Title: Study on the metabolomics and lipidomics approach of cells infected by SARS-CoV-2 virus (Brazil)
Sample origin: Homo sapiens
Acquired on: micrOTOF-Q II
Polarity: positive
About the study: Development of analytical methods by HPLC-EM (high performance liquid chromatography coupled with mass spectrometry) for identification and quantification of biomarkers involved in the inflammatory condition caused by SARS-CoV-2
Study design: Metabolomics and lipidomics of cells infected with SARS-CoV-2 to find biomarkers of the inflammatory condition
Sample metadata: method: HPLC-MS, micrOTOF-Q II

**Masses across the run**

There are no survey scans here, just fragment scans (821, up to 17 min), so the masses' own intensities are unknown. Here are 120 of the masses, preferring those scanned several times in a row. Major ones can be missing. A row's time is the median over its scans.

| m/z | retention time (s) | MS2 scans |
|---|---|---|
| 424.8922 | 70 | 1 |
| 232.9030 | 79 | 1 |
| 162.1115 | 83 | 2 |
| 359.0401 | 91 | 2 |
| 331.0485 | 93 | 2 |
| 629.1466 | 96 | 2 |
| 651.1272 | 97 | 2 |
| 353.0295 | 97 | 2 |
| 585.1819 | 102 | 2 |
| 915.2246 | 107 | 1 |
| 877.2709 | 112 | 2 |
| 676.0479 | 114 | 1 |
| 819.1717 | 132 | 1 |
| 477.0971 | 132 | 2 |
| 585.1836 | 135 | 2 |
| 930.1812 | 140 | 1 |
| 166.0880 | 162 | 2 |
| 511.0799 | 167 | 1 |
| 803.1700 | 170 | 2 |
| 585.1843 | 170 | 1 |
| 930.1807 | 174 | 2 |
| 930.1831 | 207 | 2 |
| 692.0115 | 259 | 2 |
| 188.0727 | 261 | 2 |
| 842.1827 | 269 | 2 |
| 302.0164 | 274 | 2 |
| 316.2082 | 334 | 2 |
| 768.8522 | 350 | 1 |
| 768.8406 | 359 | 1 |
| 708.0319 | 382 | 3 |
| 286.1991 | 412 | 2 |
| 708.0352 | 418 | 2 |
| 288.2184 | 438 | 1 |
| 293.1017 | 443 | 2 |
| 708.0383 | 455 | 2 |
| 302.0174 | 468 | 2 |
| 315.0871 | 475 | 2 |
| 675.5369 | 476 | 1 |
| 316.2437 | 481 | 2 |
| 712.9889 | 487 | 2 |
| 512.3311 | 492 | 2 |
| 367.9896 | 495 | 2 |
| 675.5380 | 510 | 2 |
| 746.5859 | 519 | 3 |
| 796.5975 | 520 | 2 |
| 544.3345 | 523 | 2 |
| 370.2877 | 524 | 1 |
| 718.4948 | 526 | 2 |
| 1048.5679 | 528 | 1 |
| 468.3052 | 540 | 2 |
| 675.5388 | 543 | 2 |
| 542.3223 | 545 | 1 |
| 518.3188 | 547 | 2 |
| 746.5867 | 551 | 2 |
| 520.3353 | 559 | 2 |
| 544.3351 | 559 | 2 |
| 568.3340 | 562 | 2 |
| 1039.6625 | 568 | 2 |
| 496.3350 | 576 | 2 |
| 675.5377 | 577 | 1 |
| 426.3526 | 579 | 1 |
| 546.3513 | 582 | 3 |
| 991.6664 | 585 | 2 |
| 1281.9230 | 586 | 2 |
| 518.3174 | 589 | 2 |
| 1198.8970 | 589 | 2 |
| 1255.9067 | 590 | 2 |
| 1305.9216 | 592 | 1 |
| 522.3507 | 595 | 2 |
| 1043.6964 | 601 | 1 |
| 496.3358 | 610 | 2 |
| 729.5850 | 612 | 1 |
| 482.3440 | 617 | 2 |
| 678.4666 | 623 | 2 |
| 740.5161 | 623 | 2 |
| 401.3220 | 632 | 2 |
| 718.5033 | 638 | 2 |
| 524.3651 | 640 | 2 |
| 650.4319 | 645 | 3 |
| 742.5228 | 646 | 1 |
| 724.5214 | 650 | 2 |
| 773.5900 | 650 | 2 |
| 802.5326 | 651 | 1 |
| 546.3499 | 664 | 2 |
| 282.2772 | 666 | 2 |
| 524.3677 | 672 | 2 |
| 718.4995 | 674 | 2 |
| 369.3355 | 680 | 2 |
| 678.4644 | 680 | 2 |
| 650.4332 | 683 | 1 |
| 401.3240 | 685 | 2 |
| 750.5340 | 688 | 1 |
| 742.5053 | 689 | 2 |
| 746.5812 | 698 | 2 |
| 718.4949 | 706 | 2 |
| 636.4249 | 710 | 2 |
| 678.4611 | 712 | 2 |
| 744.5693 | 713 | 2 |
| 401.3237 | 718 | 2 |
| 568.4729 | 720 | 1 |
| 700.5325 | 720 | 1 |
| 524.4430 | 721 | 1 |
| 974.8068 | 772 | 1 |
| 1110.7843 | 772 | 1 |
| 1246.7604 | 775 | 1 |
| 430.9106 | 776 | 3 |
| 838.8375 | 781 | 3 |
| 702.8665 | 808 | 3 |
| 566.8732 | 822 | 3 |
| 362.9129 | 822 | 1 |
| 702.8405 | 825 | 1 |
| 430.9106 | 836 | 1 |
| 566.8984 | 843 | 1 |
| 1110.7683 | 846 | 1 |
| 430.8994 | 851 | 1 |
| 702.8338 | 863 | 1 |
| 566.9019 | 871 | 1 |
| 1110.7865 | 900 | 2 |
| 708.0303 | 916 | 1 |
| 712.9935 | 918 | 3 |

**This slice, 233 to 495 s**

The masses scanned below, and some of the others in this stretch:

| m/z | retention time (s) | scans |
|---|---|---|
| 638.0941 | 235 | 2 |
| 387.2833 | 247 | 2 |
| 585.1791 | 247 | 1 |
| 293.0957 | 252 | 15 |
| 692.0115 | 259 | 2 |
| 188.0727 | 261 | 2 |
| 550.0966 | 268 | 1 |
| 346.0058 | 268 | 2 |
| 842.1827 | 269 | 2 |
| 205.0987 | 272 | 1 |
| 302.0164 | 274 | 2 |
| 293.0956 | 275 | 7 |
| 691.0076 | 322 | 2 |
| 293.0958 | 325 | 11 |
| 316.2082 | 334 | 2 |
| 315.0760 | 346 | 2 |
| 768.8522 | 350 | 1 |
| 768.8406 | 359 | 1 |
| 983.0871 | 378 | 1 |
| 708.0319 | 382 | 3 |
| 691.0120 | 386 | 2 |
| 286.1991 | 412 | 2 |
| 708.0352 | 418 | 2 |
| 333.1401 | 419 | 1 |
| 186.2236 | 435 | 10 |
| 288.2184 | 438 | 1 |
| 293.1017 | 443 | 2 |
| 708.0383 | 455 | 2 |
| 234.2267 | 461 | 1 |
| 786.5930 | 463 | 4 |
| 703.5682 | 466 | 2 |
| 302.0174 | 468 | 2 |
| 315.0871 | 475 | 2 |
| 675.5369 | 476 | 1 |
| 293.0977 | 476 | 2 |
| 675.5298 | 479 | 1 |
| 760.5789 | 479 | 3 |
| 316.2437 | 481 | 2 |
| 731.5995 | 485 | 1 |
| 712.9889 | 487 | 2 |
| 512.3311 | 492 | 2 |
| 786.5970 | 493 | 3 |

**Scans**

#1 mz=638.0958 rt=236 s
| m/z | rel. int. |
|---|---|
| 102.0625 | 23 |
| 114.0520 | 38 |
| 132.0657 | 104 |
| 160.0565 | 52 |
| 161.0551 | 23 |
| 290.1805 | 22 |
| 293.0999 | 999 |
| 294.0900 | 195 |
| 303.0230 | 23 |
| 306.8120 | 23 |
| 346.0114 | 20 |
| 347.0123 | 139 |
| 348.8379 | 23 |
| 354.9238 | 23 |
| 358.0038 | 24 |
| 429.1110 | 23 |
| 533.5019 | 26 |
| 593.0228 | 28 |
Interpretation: Unassigned.

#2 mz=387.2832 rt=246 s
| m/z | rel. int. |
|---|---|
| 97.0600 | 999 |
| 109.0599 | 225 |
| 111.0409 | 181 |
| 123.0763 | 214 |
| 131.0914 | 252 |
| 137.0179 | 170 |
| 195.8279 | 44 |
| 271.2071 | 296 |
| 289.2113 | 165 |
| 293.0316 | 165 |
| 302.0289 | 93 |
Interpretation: Ion formula probably C25H39O3+. This scan alone may not settle the call. Some main peaks are unassigned, so the spectrum may be mixed.

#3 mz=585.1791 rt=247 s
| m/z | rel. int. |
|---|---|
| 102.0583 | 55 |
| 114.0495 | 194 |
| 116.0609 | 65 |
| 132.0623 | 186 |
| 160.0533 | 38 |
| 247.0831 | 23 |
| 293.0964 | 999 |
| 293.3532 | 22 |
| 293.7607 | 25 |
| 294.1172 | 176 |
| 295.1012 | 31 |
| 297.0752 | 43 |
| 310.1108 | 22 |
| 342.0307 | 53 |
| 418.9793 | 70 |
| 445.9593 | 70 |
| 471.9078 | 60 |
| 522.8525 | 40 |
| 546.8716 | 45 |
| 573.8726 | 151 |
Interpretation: Ion formula probably C20H33N4O16+. This scan alone may not settle the call.
Peak assignments: m/z 293.0964 C10H17N2O8+; m/z 294.1172 C11H20NO8+; m/z 342.0307 C9H12NO13+

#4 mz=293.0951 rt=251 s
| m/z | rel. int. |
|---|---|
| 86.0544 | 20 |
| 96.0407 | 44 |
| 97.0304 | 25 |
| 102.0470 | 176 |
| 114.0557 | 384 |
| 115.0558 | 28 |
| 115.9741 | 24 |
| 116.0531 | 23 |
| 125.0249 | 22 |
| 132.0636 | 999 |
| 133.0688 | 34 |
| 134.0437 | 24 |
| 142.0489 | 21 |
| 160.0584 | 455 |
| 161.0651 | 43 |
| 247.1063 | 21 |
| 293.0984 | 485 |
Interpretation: [M+H]+ of C10H16N2O8, probably EDTA, O=C(O)CN(CCN(CC(=O)O)CC(=O)O)CC(=O)O. Likely class: Carboxylic acids and derivatives.
Peak assignments: m/z 102.0470 C8H6+•; m/z 132.0636 C5H10NO3+; m/z 160.0584 C6H10NO4+ (piece *CCN(CC(=O)O)CC(=O)O); m/z 293.0984 C10H17N2O8+ precursor
Chance of each structure for C10H16N2O8 [M+H]+: EDTA, O=C(O)CN(CCN(CC(=O)O)CC(=O)O)CC(=O)O: 85%; something else: 15%

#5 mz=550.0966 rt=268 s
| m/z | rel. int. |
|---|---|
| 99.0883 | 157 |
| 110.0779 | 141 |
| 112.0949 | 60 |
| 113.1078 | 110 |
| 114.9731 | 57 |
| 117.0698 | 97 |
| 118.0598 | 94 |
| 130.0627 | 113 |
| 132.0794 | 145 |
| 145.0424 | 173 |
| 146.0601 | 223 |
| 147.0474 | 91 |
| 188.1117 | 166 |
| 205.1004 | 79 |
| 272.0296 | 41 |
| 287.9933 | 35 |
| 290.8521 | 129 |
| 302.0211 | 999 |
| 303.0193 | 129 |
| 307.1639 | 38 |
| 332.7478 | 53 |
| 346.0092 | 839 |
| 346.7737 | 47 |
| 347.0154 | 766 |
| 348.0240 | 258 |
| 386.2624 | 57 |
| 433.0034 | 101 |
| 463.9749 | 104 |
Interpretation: Small ions: 117.0698 C9H9+, 113.1078 C6H13N2+.

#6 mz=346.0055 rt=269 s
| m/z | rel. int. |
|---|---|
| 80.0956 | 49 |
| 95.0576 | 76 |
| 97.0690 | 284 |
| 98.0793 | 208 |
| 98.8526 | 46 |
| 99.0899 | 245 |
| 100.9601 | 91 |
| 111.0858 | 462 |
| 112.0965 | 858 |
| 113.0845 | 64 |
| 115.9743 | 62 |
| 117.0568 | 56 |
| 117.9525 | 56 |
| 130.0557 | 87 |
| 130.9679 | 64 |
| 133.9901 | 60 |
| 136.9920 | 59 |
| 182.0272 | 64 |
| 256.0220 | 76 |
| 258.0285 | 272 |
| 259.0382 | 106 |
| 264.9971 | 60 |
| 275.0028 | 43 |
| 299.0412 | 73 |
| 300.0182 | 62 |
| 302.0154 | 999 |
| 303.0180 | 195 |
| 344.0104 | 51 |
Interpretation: Precursor loses CO2 to 302.0154. Small ions: 99.0899 C5H11N2+.

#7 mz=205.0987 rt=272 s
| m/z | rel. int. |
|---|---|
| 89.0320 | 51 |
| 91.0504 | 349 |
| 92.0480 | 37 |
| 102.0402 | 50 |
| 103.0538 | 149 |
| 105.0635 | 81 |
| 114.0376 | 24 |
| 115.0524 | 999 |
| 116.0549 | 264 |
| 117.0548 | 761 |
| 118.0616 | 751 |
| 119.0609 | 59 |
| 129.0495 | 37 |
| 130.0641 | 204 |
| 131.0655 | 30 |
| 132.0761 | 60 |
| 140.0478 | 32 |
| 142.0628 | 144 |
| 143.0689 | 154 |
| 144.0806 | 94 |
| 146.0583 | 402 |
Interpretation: Small ions: 144.0806 C10H10N+, 103.0538 C8H7+.

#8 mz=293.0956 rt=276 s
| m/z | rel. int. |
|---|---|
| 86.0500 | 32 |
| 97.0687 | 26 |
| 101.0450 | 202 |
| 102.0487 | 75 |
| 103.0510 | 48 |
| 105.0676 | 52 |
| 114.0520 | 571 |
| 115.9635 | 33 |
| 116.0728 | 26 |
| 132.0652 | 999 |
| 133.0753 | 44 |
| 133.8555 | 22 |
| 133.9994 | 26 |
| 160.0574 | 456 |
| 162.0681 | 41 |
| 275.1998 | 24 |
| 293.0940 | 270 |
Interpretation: Composition C10H17N2O8+; not identified further. This scan alone may not settle the call.

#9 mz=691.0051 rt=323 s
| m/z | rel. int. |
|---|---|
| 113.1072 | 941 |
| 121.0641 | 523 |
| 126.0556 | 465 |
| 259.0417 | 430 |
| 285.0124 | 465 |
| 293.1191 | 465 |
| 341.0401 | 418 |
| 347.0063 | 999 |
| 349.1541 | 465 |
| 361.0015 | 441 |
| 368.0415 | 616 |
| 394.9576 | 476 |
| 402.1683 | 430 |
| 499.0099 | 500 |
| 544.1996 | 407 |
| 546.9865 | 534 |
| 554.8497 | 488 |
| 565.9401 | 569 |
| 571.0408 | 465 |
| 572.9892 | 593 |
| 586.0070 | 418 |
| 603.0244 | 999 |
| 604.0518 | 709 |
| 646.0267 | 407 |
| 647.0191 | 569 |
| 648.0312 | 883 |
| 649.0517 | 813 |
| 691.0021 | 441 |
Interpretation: Precursor loses CO2 to 647.0191. Small ions: 113.1072 C6H13N2+.

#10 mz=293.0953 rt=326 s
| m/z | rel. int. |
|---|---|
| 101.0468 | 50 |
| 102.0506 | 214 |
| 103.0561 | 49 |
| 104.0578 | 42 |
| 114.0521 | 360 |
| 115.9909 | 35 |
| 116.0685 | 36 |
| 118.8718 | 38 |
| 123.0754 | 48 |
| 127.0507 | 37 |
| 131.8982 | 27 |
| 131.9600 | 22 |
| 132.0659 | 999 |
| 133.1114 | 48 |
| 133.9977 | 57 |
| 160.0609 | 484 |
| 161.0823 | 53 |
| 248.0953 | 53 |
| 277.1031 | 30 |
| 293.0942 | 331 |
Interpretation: [M+H]+ of C10H16N2O8, probably EDTA, O=C(O)CN(CCN(CC(=O)O)CC(=O)O)CC(=O)O. This scan alone may not settle the call.
Peak assignments: m/z 123.0754 C3H11N2O3+; m/z 132.0659 C5H10NO3+; m/z 160.0609 C6H10NO4+ (piece *CCN(CC(=O)O)CC(=O)O); m/z 293.0942 C10H17N2O8+ precursor
Chance of each structure for C10H16N2O8 [M+H]+: EDTA, O=C(O)CN(CCN(CC(=O)O)CC(=O)O)CC(=O)O: 88%; something else: 12%

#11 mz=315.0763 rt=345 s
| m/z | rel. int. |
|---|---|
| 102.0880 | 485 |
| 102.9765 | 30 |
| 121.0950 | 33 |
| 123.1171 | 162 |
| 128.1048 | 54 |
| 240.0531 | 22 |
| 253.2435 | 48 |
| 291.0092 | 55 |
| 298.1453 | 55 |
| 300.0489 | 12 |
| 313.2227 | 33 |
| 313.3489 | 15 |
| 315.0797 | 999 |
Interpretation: Composition C10H16N2NaO8+; not identified further. Another ion of the same compound would help confirm this.

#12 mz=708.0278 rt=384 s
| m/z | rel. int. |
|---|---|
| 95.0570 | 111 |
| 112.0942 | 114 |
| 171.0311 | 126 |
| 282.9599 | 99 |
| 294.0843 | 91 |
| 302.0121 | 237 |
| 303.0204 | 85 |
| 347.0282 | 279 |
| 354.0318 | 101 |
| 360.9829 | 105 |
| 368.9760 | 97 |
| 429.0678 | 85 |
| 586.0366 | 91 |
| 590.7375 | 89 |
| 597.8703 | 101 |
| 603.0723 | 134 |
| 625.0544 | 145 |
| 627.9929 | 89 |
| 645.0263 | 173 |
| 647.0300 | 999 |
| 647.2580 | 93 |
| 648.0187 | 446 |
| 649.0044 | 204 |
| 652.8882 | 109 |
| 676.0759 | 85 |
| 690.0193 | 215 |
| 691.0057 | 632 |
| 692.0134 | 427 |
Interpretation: Precursor loses NH3 to 691.0057, H2O to 690.0193.

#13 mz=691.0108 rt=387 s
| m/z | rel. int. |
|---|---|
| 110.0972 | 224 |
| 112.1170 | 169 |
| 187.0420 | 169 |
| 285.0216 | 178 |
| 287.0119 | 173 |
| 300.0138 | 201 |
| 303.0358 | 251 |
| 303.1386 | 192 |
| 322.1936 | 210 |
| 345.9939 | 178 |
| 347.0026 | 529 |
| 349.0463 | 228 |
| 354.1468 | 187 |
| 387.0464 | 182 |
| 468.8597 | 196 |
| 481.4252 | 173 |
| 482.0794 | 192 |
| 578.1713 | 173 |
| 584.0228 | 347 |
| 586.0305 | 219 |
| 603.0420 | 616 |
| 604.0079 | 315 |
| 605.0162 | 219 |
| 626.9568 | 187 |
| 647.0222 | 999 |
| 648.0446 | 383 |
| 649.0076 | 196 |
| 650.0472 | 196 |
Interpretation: Precursor loses CO2 to 647.0222, C3H2O3 to 605.0162.

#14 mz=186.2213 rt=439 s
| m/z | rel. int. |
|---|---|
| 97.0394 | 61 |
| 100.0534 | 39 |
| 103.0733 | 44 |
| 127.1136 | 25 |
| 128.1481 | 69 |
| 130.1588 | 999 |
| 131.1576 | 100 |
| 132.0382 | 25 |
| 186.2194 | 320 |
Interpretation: Composition C12H28N+; not identified further. Likely class: Organonitrogen compounds.
Peak assignments: m/z 130.1588 C8H20N+ loss of C4H8; m/z 186.2194 C12H28N+ precursor

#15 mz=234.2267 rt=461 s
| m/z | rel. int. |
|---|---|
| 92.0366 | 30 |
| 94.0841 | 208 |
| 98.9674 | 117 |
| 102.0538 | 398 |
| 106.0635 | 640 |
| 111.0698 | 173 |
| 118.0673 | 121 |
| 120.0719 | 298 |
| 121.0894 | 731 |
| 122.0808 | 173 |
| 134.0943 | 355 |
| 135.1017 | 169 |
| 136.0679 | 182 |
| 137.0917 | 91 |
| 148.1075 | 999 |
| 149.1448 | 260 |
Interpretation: No annotation.

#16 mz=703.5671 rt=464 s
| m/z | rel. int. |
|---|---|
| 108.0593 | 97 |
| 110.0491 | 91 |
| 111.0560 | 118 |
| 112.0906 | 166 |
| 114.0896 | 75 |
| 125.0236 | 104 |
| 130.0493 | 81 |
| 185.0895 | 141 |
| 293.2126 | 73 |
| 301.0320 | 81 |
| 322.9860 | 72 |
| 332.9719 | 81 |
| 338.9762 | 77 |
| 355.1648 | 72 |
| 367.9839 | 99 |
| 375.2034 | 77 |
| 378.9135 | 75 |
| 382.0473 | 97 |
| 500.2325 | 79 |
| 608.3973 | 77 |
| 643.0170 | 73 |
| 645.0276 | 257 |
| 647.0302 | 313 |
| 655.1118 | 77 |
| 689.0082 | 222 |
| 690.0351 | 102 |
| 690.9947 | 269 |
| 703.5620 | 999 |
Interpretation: Small ions: 130.0493 C5H8NO3+, 125.0236 C6H5O3+, 111.0560 C5H7N2O+.

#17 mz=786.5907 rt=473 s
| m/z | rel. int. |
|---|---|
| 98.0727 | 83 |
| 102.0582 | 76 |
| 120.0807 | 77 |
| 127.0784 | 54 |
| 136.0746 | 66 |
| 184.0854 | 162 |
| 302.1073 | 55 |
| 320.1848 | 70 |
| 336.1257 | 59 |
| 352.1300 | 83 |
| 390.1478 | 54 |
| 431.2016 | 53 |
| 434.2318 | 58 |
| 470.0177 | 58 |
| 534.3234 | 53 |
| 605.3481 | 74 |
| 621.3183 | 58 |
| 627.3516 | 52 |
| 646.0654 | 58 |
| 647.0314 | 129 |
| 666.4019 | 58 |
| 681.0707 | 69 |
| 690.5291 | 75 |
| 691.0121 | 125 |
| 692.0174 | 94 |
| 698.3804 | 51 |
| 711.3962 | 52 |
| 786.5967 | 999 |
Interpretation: Ion formula probably C44H85NO8P+. This scan alone may not settle the call.

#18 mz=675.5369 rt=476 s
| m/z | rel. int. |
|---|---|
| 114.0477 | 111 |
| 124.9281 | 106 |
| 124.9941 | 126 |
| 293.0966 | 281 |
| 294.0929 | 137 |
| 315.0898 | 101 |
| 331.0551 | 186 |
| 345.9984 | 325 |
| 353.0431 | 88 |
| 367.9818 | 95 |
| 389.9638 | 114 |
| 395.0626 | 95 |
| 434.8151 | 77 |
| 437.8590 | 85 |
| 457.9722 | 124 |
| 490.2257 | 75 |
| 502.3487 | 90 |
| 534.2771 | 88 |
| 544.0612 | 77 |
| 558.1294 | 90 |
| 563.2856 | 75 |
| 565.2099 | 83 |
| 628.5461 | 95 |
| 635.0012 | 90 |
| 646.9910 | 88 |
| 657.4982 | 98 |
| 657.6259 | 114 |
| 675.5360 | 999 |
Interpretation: Ion formula probably C37H76N2O6P+.

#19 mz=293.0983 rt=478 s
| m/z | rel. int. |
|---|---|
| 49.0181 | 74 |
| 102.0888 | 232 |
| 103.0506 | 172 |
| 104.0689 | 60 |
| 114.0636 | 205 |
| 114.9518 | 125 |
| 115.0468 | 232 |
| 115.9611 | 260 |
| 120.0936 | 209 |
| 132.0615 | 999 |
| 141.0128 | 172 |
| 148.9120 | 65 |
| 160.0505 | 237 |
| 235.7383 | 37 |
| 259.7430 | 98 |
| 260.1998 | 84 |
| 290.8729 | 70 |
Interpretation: Ion formula probably C10H17N2O8+. This scan alone may not settle the call.

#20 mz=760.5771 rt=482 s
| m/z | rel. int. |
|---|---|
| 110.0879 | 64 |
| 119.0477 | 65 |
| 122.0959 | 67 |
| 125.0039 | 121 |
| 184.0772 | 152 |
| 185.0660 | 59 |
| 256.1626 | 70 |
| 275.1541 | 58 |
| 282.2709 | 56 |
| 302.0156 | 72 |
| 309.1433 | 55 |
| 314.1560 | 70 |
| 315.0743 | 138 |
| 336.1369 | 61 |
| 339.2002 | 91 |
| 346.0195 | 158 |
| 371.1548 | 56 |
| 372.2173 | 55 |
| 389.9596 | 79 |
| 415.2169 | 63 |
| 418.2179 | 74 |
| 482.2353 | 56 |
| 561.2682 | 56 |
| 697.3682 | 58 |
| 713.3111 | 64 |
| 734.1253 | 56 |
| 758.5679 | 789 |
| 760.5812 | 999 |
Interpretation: Ion formula probably C42H83NO8P+.

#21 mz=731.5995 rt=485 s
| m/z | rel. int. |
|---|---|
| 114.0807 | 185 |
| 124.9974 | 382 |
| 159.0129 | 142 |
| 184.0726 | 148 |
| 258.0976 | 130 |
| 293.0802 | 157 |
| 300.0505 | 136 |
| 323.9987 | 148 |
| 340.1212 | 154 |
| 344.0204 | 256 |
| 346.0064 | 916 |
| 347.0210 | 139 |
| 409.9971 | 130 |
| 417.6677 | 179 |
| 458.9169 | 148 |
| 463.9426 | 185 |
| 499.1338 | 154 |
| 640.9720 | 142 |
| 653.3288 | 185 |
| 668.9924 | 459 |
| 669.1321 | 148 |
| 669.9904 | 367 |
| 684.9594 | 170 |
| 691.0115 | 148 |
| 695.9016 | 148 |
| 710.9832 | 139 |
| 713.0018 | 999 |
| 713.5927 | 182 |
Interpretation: Ion formula probably C41H84N2O6P+.

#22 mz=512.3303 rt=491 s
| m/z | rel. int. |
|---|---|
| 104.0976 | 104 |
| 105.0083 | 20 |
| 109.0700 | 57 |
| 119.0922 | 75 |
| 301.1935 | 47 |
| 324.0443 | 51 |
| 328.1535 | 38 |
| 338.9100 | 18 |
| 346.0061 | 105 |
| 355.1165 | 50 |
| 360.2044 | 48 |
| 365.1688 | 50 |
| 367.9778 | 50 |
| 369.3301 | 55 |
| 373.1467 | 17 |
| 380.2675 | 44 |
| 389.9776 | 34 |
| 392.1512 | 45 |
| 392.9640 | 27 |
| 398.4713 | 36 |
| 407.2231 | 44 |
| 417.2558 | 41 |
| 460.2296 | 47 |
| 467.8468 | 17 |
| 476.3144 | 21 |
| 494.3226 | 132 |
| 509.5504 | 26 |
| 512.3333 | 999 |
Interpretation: Ion formula probably C24H51NO8P+. This scan alone may not settle the call.

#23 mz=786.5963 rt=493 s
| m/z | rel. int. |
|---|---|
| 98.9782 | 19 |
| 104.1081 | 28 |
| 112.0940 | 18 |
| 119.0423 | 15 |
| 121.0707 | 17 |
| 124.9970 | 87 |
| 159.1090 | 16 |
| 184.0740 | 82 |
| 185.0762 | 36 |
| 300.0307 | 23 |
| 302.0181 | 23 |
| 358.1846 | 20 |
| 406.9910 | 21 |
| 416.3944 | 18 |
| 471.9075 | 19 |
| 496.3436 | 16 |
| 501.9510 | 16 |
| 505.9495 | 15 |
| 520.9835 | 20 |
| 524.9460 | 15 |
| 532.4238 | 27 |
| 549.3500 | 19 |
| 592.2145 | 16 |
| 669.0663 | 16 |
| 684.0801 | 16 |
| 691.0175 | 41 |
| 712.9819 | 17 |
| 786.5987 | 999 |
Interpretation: [M+H]+ of PC 36:2, C44H84NO8P (rule-based lipid annotation).
Peak assignments: m/z 549.3500 C28H54O8P+; m/z 786.5987 C44H85NO8P+ precursor

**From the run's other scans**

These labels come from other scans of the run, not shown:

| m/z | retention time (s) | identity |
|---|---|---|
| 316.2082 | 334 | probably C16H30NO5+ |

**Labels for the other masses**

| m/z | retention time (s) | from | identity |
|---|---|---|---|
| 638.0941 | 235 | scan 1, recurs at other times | not assigned (perhaps background, or a peak's tail) |
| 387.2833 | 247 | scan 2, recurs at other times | tentatively C25H39O3+ (the spectrum may be mixed) (perhaps background, or a peak's tail) |
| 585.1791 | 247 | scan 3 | tentatively C20H33N4O16+ |
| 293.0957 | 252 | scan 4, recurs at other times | likely EDTA, C10H16N2O8 [M+H]+, usually a lab contaminant (perhaps background, or a peak's tail) |
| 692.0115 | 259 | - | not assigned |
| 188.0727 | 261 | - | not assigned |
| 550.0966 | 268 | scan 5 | not assigned |
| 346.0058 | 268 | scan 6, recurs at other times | not assigned (perhaps background, or a peak's tail) |
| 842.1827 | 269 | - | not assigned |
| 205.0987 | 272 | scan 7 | not assigned |
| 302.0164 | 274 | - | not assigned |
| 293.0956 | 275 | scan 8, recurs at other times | probably C10H17N2O8+ (perhaps background, or a peak's tail) |
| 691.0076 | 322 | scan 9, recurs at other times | not assigned (perhaps background, or a peak's tail) |
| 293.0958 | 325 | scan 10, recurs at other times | likely EDTA, C10H16N2O8 [M+H]+, usually a lab contaminant (perhaps background, or a peak's tail) |
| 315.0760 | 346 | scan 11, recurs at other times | probably C10H16N2NaO8+ (perhaps background, or a peak's tail) |
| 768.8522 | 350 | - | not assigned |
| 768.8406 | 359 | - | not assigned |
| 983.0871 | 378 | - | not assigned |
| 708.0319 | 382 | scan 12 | not assigned |
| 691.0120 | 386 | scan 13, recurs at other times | not assigned (perhaps background, or a peak's tail) |
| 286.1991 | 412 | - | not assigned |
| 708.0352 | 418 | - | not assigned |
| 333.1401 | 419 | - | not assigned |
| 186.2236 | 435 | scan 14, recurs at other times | C12H28N+ (perhaps background, or a peak's tail) |
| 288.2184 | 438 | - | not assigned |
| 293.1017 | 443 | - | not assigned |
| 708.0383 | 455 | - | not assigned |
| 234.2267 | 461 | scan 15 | not assigned |
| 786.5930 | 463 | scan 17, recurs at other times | tentatively C44H85NO8P+ (perhaps background, or a peak's tail) |
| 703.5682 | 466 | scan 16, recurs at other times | not assigned (perhaps background, or a peak's tail) |
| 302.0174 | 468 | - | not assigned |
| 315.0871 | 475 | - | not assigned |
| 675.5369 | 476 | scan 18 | tentatively C37H76N2O6P+ |
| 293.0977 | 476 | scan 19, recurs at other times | tentatively C10H17N2O8+ (perhaps background, or a peak's tail) |
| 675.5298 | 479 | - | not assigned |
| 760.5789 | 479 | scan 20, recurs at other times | tentatively C42H83NO8P+ (perhaps background, or a peak's tail) |
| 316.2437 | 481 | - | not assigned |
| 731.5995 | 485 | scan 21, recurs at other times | tentatively C41H84N2O6P+ (perhaps background, or a peak's tail) |
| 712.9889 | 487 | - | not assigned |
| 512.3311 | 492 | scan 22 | tentatively C24H51NO8P+ |
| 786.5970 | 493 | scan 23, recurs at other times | PC 36:2, C44H84NO8P [M+H]+ (perhaps background, or a peak's tail) |